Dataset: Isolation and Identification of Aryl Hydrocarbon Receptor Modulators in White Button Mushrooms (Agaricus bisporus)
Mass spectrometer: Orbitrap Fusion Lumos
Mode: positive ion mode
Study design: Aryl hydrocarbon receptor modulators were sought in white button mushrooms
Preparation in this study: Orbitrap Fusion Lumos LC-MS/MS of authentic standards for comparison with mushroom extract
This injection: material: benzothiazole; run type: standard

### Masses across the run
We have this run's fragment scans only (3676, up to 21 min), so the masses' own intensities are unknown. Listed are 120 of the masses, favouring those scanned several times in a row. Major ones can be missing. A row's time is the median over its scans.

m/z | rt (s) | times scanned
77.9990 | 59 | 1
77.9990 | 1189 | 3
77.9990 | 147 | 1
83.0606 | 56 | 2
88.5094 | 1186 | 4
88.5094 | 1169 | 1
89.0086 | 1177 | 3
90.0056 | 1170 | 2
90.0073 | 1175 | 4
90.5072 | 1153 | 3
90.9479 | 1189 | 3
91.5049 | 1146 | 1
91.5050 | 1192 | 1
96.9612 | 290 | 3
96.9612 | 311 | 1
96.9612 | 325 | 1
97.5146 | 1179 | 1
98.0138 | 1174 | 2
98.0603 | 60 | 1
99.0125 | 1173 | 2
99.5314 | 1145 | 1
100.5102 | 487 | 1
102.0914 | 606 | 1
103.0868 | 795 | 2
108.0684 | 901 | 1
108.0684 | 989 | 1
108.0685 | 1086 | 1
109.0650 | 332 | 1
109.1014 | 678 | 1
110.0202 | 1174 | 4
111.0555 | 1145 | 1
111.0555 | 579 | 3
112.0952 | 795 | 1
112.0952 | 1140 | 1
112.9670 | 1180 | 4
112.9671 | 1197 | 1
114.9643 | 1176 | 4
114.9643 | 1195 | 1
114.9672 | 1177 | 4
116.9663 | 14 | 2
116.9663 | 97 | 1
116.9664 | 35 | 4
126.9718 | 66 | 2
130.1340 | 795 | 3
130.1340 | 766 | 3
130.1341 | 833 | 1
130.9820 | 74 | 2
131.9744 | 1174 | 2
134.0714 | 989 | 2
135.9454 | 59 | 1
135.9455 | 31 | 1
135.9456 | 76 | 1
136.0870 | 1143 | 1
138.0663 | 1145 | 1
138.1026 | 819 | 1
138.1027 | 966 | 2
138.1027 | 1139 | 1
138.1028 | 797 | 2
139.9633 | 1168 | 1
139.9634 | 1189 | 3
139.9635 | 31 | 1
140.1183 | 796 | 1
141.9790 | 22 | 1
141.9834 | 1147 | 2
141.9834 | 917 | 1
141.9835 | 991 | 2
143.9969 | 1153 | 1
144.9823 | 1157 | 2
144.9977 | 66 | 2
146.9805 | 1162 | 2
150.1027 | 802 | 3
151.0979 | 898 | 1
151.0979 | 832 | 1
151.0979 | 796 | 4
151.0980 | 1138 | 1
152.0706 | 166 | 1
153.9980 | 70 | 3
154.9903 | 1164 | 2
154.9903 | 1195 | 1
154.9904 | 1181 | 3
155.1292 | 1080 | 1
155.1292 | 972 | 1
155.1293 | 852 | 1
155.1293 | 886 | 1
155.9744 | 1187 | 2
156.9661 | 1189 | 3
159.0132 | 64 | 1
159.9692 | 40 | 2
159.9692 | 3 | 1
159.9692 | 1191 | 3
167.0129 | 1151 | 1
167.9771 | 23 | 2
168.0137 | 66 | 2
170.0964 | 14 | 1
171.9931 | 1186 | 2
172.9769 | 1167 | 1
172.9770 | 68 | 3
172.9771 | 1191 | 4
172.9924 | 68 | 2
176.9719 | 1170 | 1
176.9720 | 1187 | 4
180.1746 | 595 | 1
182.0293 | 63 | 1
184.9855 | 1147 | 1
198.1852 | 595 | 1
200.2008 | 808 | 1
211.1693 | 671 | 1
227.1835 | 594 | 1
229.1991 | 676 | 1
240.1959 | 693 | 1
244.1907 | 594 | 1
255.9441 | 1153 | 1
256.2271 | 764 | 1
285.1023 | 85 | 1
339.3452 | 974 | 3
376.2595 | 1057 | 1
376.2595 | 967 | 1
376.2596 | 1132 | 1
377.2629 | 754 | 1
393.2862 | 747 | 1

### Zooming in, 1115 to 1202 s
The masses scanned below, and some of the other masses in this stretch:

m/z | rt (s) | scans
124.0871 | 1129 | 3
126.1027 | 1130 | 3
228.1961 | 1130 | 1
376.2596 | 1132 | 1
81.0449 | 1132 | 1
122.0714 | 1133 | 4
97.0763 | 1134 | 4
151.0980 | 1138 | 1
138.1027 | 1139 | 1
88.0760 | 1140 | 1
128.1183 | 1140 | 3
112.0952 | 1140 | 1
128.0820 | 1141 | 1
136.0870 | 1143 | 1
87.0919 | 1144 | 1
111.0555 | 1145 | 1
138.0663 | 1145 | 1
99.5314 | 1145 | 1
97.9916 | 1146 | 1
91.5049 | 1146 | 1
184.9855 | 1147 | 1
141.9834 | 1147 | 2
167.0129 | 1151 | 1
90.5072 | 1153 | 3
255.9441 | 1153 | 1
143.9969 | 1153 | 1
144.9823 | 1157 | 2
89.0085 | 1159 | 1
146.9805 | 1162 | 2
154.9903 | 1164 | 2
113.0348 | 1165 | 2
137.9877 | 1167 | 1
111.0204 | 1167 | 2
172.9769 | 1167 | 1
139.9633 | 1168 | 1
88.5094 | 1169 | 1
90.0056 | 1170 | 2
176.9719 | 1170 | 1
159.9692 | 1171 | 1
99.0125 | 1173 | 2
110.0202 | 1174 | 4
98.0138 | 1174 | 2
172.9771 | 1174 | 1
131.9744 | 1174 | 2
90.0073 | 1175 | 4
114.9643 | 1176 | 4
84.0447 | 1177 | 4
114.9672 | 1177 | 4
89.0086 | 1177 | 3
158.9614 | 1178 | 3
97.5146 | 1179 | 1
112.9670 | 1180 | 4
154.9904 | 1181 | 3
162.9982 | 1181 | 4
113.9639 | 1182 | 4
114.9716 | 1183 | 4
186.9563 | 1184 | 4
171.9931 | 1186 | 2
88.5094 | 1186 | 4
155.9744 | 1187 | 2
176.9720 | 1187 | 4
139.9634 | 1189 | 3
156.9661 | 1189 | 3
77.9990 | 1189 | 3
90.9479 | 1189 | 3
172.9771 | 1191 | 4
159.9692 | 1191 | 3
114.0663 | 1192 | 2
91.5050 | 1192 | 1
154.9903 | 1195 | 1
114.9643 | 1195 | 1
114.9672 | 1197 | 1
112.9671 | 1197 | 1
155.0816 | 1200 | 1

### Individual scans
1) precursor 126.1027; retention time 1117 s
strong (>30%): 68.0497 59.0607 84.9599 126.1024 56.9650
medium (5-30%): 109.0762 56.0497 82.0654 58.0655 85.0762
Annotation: Ion formula C6H12N3+; adduct and structure open. Confidence 0.96.
Peak formulas, by exact mass:
56.0497 C3H6N+ (C3H6N2 lost)
58.0655 C3H8N+ (C3H4N2 lost)
59.0607 C2H7N2+ (C4H5N lost)
68.0497 C4H6N+ (C2H6N2 lost)
82.0654 C5H8N+ (CH4N2 lost)
85.0762 C4H9N2+ (C2H3N lost)
109.0762 C6H9N2+ (NH3 lost)
126.1024 precursor

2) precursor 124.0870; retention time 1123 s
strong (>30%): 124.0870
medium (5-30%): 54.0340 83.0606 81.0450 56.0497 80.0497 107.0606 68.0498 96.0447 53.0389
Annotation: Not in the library, but it fragments like 5-methylcytosine (Cc1cnc(=O)[nH]c1N) offset by -1.9793 = +CH2 -O. Likely C6H9N3, observed as [M+H]+. The scaffold is a hypothesis.
Peak formulas, by exact mass:
54.0340 C3H4N+ (C3H6N2 lost)
56.0497 C3H6N+ (C3H4N2 lost)
80.0497 C5H6N+ (CH4N2 lost)
81.0450 C4H5N2+ (C2H5N lost)
83.0606 C4H7N2+ (C2H3N lost)
107.0606 C6H7N2+ (NH3 lost)
124.0870 precursor

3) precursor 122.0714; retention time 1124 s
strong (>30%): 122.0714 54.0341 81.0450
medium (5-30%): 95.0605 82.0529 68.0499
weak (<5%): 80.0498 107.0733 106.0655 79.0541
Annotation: Ion formula C6H8N3+; adduct and structure open. Confidence 1.00.
Peak formulas, by exact mass:
54.0341 C3H4N+ (C3H4N2 lost)
68.0499 C4H6N+ (C2H2N2 lost)
80.0498 C5H6N+ (CH2N2 lost)
81.0450 C4H5N2+ (C2H3N lost)
95.0605 C5H7N2+ (HCN lost)
122.0714 precursor

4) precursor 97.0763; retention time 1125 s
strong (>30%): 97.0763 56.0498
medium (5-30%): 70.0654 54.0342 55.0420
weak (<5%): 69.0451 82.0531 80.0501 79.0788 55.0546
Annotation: Ion formula C5H9N2+; adduct and structure open. Confidence 1.00.
Peak formulas, by exact mass:
54.0342 C3H4N+ (C2H5N lost)
55.0546 C4H7+ (CH2N2 lost)
56.0498 C3H6N+ (C2H3N lost)
69.0451 C3H5N2+ (C2H4 lost)
70.0654 C4H8N+ (HCN lost)
80.0501 C5H6N+ (NH3 lost)
97.0763 precursor

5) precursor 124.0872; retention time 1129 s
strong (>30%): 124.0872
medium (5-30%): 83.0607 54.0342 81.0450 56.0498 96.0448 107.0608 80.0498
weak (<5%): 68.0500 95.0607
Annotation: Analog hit: 5-methylcytosine | Cc1cnc(=O)[nH]c1N | [M+H]+ | delta -1.9793 | +CH2 -O. Ion C6H10N3+, neutral C6H9N3. The link is tentative.
Peak formulas, by exact mass:
54.0342 C3H4N+ (C3H6N2 lost)
56.0498 C3H6N+ (C3H4N2 lost)
80.0498 C5H6N+ (CH4N2 lost)
81.0450 C4H5N2+ (C2H5N lost)
83.0607 C4H7N2+ (C2H3N lost)
107.0608 C6H7N2+ (NH3 lost)
124.0872 precursor

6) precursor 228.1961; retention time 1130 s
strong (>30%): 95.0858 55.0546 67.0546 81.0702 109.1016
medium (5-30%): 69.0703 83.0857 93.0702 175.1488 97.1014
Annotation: Ion formula C13H26NO2+; adduct and structure open. Confidence 1.00.
Peak formulas, by exact mass:
55.0546 C4H7+ (C9H19NO2 lost)
67.0546 C5H7+ (C8H19NO2 lost)
69.0703 C5H9+ (C8H17NO2 lost)
81.0702 C6H9+ (C7H17NO2 lost)
83.0857 C6H11+ (C7H15NO2 lost)
93.0702 C7H9+
95.0858 C7H11+ (C6H15NO2 lost)
97.1014 C7H13+ (C6H13NO2 lost)
109.1016 C8H13+ (C5H13NO2 lost)
175.1488 C13H19+ (2 H2O + NH3 lost)

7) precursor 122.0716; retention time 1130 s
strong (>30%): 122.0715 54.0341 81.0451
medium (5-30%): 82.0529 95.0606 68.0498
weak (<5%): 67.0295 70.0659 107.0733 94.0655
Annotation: Ion formula C6H8N3+; adduct and structure open. Confidence 1.00.
Peak formulas, by exact mass:
54.0341 C3H4N+ (C3H4N2 lost)
67.0295 C3H3N2+ (C3H5N lost)
68.0498 C4H6N+ (C2H2N2 lost)
81.0451 C4H5N2+ (C2H3N lost)
95.0606 C5H7N2+ (HCN lost)
122.0715 precursor

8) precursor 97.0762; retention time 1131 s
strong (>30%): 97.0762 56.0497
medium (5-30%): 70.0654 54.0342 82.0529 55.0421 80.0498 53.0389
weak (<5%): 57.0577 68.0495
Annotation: Ion formula C5H9N2+; adduct and structure open. Confidence 1.00.
Peak formulas, by exact mass:
53.0389 C4H5+ (CH4N2 lost)
54.0342 C3H4N+ (C2H5N lost)
56.0497 C3H6N+ (C2H3N lost)
68.0495 C4H6N+ (CH3N lost)
70.0654 C4H8N+ (HCN lost)
80.0498 C5H6N+ (NH3 lost)
97.0762 precursor

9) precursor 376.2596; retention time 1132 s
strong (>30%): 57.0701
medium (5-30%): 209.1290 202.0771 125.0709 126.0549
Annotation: [M+H]+ of C21H33N3O3; a weak lead is CC(C)(C)C(=O)Nc1cc(NC(=O)C(C)(C)C)cc(NC(=O)C(C)(C)C)c1 or something close to it. Confidence 0.51.
Chance of each structure for C21H33N3O3 [M+H]+:
CC(C)(C)C(=O)Nc1cc(NC(=O)C(C)(C)C)cc(NC(=O)C(C)(C)C)c1: 39%
CC(C)CC(=O)Nc1cc(NC(=O)C(C)(C)C)cc(NC(=O)C(C)(C)C)c1: 7%
CC(C)(C)C(=O)Nc1cccc(NC(=O)C(C)(C)C)c1NC(=O)C(C)(C)C: 3%
CC(C)(C)C(=O)Nc1ccc(NC(=O)C(C)(C)C)c(NC(=O)C(C)(C)C)c1: 3%
something else: 48%
Peak formulas, by exact mass:
57.0701 C4H9+
125.0709 C6H9N2O+
126.0549 C6H8NO2+
209.1290 C11H17N2O2+ (C10H17NO lost)

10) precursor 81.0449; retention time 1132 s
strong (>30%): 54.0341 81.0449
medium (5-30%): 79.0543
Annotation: Ion formula C4H5N2+; adduct and structure open. Possibly formed in the source. Confidence 0.91.
Peak formulas, by exact mass:
54.0341 C3H4N+ (HCN lost)
81.0449 precursor

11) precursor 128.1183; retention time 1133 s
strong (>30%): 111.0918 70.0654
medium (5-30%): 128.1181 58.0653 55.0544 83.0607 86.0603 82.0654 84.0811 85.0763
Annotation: Likely formula C6H13N3 ([M+H]+, ion C6H14N3+). Confidence 0.95.
Peak formulas, by exact mass:
55.0544 C4H7+ (C2H7N3 lost)
58.0653 C3H8N+ (C3H6N2 lost)
70.0654 C4H8N+ (C2H6N2 lost)
82.0654 C5H8N+ (CH6N2 lost)
83.0607 C4H7N2+ (C2H7N lost)
84.0811 C5H10N+ (CH4N2 lost)
85.0763 C4H9N2+ (C2H5N lost)
111.0918 C6H11N2+ (NH3 lost)
128.1181 precursor

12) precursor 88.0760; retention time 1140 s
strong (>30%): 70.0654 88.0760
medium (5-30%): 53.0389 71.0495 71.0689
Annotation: Likely formula C4H9NO ([M+H]+, ion C4H10NO+). Confidence 0.84.
Chance of each structure for C4H9NO [M+H]+:
3-aminobut-3-en-2-ol, C=C(N)C(C)O: 8%
2-(methylideneamino)propan-1-ol, C=NC(C)CO: 3%
something else: 89%
Peak formulas, by exact mass:
53.0389 C4H5+ (H2O + NH3 lost)
70.0654 C4H8N+ (H2O lost)
71.0495 C4H7O+ (NH3 lost)
88.0760 precursor

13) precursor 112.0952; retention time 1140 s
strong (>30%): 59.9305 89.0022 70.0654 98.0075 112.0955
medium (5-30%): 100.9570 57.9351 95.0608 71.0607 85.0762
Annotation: No formula scored well. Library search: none.

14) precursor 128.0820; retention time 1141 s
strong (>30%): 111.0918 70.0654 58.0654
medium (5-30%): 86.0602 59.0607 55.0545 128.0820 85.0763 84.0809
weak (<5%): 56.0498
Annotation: Best ion formula, uncertain: C5H10N3O+. Confidence 0.80.
Peak formulas, by exact mass:
55.0545 C4H7+ (CH3N3O lost)
56.0498 C3H6N+ (C2H4N2O lost)
58.0654 C3H8N+ (C2H2N2O lost)
59.0607 C2H7N2+ (C3H3NO lost)
70.0654 C4H8N+ (CH2N2O lost)
85.0763 C4H9N2+ (HNCO lost)
86.0602 C4H8NO+ (CH2N2 lost)
128.0820 precursor

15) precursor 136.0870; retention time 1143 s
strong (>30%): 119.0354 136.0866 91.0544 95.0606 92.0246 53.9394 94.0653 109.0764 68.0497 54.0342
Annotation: Best ion formula, uncertain: C7H10N3+. Confidence 0.70.
Peak formulas, by exact mass:
54.0342 C3H4N+ (C4H6N2 lost)
68.0497 C4H6N+ (C3H4N2 lost)
92.0246 C4H2N3+ (C3H8 lost)
94.0653 C6H8N+ (CH2N2 lost)
95.0606 C5H7N2+ (C2H3N lost)
109.0764 C6H9N2+ (HCN lost)
136.0866 precursor

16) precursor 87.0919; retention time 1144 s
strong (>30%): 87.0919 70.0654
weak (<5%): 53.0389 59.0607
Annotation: Likely formula C4H10N2 ([M+H]+, ion C4H11N2+). Confidence 0.87.
Peak formulas, by exact mass:
59.0607 C2H7N2+ (C2H4 lost)
70.0654 C4H8N+ (NH3 lost)
87.0919 precursor

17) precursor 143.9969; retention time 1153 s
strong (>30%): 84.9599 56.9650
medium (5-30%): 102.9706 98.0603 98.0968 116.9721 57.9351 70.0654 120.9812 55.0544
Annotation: Likely inorganic or metal-containing ion. This scan alone may not settle the call. Confidence 0.78.

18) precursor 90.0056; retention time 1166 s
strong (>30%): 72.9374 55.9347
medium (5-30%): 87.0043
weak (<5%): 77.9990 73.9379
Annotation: Likely inorganic or metal-containing ion. Confidence 0.80.

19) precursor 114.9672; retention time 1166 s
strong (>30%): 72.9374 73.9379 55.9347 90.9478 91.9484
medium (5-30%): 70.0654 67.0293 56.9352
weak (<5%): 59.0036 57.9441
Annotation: Likely inorganic or metal-containing ion. Confidence 0.80.

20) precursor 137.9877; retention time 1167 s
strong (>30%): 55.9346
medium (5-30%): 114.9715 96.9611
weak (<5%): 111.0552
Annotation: Likely inorganic or metal-containing ion. Confidence 0.80.

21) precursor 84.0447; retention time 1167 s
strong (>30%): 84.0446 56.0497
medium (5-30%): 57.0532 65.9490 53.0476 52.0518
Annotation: Ion formula C4H6NO+; adduct and structure open. This scan alone may not settle the call. Confidence 0.98.
Peak formulas, by exact mass:
56.0497 C3H6N+ (CO lost)
84.0446 precursor

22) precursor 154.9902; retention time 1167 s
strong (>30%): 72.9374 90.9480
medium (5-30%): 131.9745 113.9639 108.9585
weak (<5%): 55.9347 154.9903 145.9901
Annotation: Likely inorganic or metal-containing ion. Confidence 0.80.

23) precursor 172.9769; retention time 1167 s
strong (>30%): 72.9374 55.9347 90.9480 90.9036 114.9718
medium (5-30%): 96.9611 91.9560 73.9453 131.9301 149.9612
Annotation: Likely inorganic or metal-containing ion. Confidence 0.80.

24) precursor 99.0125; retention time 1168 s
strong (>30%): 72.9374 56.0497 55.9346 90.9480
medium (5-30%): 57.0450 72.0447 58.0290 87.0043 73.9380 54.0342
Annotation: Fragments with one fitting formula: 54.0342 C3H4N+. No formula scored well. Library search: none.

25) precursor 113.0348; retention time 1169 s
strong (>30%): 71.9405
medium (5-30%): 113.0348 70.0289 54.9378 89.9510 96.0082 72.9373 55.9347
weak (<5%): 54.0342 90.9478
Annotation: Ion formula C4H5N2O2+; adduct and structure open. Much of the strong signal is not assigned to this ion.

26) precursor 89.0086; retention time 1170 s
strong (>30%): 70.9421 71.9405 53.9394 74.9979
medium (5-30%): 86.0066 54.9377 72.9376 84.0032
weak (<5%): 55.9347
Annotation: Likely inorganic or metal-containing ion. Confidence 0.80.

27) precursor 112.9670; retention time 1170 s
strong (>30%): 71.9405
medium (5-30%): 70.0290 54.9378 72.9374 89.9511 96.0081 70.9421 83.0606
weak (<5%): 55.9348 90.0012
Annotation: No formula scored well. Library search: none.

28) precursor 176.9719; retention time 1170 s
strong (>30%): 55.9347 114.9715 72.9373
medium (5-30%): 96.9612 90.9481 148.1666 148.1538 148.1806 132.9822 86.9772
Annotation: Likely inorganic or metal-containing ion. Confidence 0.80.

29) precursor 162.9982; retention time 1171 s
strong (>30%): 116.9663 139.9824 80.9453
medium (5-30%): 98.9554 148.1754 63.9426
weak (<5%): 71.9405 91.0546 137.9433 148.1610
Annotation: Likely inorganic or metal-containing ion. Confidence 0.80.

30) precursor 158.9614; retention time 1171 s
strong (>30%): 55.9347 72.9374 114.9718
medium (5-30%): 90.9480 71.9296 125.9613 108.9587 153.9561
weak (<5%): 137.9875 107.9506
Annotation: Likely salt cluster ion. Confidence 0.80.

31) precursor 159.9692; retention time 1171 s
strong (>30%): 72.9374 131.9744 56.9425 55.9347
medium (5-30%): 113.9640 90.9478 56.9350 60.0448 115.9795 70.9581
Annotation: Likely inorganic or metal-containing ion. Confidence 0.80.

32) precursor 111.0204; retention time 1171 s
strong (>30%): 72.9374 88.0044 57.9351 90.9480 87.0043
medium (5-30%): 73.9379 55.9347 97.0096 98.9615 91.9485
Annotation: Likely inorganic or metal-containing ion. Confidence 0.80.

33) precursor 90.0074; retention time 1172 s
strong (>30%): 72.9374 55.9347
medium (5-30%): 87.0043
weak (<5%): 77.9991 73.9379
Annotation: Likely inorganic or metal-containing ion. Confidence 0.80.

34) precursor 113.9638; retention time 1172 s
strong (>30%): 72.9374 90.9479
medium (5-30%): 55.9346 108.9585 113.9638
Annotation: Likely inorganic or metal-containing ion. Confidence 0.80.

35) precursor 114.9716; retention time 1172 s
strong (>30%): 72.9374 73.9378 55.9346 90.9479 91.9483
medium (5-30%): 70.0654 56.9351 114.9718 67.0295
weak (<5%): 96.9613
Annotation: Likely inorganic or metal-containing ion. Confidence 0.80.

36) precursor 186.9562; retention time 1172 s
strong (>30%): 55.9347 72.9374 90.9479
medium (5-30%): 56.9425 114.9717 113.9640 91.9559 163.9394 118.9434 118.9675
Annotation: Likely inorganic or metal-containing ion. Confidence 0.80.

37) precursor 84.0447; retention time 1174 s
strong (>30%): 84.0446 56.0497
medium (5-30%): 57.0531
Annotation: Ion formula C4H6NO+; adduct and structure open. This scan alone may not settle the call. Confidence 0.98.
Peak formulas, by exact mass:
56.0497 C3H6N+ (CO lost)
84.0446 precursor

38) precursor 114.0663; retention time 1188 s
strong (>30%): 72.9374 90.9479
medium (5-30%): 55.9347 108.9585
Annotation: Best ion formula, uncertain: C4H8N3O+. This spectrum alone may not be enough to confirm it. Much of the strong signal is not assigned to this ion.

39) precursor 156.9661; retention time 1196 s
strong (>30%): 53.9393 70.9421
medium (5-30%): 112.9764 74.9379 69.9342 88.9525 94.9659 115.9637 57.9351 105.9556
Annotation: Likely inorganic or metal-containing ion. Confidence 0.80.

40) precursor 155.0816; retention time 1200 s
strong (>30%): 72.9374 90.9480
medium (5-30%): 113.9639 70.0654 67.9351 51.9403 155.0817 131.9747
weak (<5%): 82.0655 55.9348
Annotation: Best ion formula, uncertain: C7H11N2O2+. Much of the strong signal is not assigned to this ion.

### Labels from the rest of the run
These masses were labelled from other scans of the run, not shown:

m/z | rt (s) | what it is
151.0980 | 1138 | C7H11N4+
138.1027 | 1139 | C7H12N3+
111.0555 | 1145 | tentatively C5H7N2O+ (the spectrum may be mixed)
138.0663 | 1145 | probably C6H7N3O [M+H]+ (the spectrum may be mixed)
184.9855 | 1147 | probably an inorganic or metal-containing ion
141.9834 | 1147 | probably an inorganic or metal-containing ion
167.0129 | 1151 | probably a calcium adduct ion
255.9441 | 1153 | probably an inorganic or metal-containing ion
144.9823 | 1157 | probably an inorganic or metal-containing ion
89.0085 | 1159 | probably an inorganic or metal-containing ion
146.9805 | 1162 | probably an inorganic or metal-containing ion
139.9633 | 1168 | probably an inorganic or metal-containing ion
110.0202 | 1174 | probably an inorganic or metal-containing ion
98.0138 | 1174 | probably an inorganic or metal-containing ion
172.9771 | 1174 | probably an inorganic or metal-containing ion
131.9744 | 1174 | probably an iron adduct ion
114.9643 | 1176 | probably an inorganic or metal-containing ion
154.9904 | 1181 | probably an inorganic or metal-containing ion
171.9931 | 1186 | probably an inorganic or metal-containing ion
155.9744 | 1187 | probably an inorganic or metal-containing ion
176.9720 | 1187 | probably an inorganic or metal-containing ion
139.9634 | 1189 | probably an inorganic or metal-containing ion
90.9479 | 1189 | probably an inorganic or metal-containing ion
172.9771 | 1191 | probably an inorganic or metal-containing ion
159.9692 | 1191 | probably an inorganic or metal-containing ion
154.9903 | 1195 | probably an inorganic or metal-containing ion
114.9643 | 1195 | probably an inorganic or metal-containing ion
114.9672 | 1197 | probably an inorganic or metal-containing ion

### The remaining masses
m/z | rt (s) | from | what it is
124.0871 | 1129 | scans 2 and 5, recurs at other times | probably C6H9N3 [M+H]+ (perhaps background, or a peak's tail)
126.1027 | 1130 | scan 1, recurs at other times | C6H12N3+ (perhaps background, or a peak's tail)
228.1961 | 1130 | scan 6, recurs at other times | C13H26NO2+ (perhaps background, or a peak's tail)
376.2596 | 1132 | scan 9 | tentatively CC(C)(C)C(=O)Nc1cc(NC(=O)C(C)(C)C)cc(NC(=O)C(C)(C)C)c1 or an isomer, C21H33N3O3 [M+H]+, usually a lab contaminant
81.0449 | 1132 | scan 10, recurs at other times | probably C4H5N2+ (perhaps background, or a peak's tail)
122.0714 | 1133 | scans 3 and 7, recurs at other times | C6H8N3+ (perhaps background, or a peak's tail)
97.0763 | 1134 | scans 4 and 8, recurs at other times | C5H9N2+ (perhaps background, or a peak's tail)
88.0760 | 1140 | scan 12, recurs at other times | probably C4H9NO [M+H]+ (perhaps background, or a peak's tail)
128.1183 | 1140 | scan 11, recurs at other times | probably C6H13N3 [M+H]+ (perhaps background, or a peak's tail)
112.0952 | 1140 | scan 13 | unassigned
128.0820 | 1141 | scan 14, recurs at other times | tentatively C5H10N3O+ (perhaps background, or a peak's tail)
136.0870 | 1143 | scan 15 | tentatively C7H10N3+
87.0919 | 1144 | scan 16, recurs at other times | probably C4H10N2 [M+H]+ (perhaps background, or a peak's tail)
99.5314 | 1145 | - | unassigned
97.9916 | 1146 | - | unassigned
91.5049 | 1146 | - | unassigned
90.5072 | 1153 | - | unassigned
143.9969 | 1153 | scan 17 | probably an inorganic or metal-containing ion
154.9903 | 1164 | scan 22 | probably an inorganic or metal-containing ion
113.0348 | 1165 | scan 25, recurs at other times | probably C4H5N2O2+ (the spectrum may be mixed) (perhaps background, or a peak's tail)
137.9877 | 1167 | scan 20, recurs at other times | probably an inorganic or metal-containing ion (perhaps background, or a peak's tail)
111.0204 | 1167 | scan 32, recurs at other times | probably an inorganic or metal-containing ion (perhaps background, or a peak's tail)
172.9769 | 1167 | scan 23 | probably an inorganic or metal-containing ion
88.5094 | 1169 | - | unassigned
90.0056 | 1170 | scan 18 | probably an inorganic or metal-containing ion
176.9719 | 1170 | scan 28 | probably an inorganic or metal-containing ion
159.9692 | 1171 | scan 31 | probably an inorganic or metal-containing ion
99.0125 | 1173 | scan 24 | unassigned
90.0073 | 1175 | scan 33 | probably an inorganic or metal-containing ion
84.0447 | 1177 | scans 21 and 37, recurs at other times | probably C4H6NO+ (perhaps background, or a peak's tail)
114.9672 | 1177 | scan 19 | probably an inorganic or metal-containing ion
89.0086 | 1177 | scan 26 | probably an inorganic or metal-containing ion
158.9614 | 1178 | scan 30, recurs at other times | probably a salt cluster ion (perhaps background, or a peak's tail)
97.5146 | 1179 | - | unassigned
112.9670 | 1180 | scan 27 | unassigned
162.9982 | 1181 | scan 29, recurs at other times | probably an inorganic or metal-containing ion (perhaps background, or a peak's tail)
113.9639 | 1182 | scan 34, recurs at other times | probably an inorganic or metal-containing ion (perhaps background, or a peak's tail)
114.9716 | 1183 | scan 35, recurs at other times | probably an inorganic or metal-containing ion (perhaps background, or a peak's tail)
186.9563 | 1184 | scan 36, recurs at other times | probably an inorganic or metal-containing ion (perhaps background, or a peak's tail)
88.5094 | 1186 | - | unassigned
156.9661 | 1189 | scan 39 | probably an inorganic or metal-containing ion
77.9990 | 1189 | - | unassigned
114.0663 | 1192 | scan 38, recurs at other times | tentatively C4H8N3O+ (the spectrum may be mixed) (perhaps background, or a peak's tail)
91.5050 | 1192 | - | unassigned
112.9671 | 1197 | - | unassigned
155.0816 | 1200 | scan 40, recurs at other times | tentatively C7H11N2O2+ (the spectrum may be mixed) (perhaps background, or a peak's tail)